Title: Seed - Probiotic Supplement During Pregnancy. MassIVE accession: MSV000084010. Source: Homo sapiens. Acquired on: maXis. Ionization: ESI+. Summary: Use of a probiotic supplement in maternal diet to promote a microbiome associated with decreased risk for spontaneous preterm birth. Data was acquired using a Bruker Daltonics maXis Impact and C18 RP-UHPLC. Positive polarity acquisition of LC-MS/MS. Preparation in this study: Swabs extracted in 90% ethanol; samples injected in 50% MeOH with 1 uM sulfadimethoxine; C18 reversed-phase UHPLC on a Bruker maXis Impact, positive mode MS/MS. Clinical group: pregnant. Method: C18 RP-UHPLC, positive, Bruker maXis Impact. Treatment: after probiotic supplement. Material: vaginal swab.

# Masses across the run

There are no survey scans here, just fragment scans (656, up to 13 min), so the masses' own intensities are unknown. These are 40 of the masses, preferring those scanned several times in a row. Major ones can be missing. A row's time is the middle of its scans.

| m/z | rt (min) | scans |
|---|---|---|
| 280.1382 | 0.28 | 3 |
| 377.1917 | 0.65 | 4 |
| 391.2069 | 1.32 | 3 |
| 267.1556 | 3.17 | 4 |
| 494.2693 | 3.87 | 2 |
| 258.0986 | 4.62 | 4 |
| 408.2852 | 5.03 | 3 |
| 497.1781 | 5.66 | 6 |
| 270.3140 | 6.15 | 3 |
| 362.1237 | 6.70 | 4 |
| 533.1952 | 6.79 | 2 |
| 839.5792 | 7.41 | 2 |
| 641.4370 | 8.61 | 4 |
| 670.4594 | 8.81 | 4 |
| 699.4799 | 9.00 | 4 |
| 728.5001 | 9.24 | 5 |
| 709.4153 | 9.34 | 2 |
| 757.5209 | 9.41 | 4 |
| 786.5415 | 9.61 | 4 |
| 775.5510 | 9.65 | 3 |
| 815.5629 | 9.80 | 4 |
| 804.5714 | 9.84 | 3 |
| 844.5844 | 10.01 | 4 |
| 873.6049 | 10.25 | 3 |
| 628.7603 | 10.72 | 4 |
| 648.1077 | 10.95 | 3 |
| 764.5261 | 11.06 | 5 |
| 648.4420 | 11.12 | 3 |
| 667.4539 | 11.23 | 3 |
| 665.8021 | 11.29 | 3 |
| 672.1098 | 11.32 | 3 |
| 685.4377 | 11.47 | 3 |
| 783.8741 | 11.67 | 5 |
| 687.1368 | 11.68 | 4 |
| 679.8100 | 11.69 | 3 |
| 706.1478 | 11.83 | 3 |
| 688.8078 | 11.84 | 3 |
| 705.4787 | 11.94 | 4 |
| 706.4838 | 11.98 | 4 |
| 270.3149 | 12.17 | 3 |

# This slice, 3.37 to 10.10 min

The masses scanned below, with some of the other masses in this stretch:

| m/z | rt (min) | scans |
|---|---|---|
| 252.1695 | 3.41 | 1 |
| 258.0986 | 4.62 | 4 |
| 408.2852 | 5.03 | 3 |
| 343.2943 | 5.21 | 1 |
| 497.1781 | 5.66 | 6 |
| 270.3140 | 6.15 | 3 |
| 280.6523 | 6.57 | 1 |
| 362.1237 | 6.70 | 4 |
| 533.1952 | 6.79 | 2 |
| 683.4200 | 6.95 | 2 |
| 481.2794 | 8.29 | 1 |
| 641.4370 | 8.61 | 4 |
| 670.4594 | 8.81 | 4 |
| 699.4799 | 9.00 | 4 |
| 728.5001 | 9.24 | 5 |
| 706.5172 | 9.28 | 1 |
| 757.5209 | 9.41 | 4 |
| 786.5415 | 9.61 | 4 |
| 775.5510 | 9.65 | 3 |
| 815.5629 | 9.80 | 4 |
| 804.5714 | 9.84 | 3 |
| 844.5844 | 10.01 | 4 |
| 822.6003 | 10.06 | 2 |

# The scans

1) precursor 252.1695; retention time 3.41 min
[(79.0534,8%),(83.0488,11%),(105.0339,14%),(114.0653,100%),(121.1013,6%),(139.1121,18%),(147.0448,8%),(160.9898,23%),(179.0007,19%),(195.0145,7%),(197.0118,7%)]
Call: Low-mass fragments fit 121.1013 C9H13+, 79.0534 C6H7+. Formula candidates: C13H22N3O2+ 0.09. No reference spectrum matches.

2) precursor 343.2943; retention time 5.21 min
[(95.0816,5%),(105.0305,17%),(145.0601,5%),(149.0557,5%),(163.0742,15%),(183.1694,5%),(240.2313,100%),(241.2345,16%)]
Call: Ion formula C19H39N2O3+; adduct and structure open. A better scan would help confirm this. Estimated probability 0.98.

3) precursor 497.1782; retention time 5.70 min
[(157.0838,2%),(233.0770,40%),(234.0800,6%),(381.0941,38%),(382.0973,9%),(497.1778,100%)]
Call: C25H30NaO9+; most likely C25H30O9 as [M+Na]+. No structure assigned.

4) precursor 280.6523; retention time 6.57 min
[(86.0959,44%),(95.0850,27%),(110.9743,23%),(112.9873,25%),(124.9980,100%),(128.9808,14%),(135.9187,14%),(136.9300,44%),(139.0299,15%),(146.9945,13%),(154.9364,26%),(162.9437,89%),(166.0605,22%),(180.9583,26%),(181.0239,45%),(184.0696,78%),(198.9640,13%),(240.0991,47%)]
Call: Formula: undetermined. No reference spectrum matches.

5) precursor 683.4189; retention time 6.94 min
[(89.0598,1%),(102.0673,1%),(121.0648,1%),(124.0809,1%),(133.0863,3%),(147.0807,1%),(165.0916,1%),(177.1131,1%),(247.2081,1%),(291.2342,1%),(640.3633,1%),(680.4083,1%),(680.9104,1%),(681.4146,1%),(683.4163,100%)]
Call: Low-mass fragments fit 121.0648 C8H9O+, 89.0598 C4H9O2+. Often a marker: 89.0598 (polyethylene glycol unit); isomers are possible. Formula: undetermined. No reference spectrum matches.

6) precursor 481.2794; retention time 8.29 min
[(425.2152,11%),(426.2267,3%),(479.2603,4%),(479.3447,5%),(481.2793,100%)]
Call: Precursor loses C4H8 to 425.2152. Ion formula probably C32H37N2O2+. A better scan would help confirm this.

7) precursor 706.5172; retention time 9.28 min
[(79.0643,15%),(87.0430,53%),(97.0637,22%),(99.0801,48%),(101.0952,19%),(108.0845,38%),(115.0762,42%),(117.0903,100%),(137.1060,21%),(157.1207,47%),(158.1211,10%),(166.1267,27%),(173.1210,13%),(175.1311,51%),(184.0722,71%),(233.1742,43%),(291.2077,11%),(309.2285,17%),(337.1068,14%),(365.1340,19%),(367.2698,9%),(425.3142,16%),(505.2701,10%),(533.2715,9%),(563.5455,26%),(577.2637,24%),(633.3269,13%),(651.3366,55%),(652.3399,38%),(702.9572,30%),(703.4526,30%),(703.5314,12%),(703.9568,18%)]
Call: Low-mass fragments fit 137.1060 C8H13N2+, 99.0801 C6H11O+, 87.0430 C4H7O2+. Formula: undetermined. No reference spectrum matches.

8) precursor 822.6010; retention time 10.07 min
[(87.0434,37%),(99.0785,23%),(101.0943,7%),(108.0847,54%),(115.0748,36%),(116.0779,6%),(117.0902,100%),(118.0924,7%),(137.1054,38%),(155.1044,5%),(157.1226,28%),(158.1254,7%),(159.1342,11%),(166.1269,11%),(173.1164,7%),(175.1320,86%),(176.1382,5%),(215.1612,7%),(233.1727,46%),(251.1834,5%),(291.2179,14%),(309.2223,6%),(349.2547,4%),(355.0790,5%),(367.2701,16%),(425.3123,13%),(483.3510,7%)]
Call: Low-mass fragments fit 173.1164 C9H17O3+, 87.0434 C4H7O2+. Formula: undetermined. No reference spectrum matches.

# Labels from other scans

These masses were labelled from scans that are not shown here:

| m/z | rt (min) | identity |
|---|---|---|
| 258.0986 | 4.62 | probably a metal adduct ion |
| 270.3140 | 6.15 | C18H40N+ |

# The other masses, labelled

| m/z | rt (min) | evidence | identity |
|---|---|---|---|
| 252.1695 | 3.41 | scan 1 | unlabelled |
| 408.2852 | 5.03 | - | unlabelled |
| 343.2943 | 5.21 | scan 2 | probably C19H39N2O3+ |
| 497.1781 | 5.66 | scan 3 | probably C25H30O9 [M+Na]+ |
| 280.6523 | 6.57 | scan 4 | unlabelled |
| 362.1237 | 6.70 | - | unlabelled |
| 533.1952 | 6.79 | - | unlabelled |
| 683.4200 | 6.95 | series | likely an ethoxylated polymer, in a series with steps of C2H4O |
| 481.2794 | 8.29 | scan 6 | tentatively C32H37N2O2+ |
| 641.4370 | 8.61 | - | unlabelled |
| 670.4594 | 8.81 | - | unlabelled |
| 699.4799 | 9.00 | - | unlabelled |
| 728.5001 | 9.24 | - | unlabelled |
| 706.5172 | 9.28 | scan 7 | unlabelled |
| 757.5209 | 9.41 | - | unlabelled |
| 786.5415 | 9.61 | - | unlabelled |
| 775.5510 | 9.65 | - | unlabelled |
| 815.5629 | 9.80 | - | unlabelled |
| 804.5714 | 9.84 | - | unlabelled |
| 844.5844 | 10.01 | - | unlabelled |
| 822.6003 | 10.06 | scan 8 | unlabelled |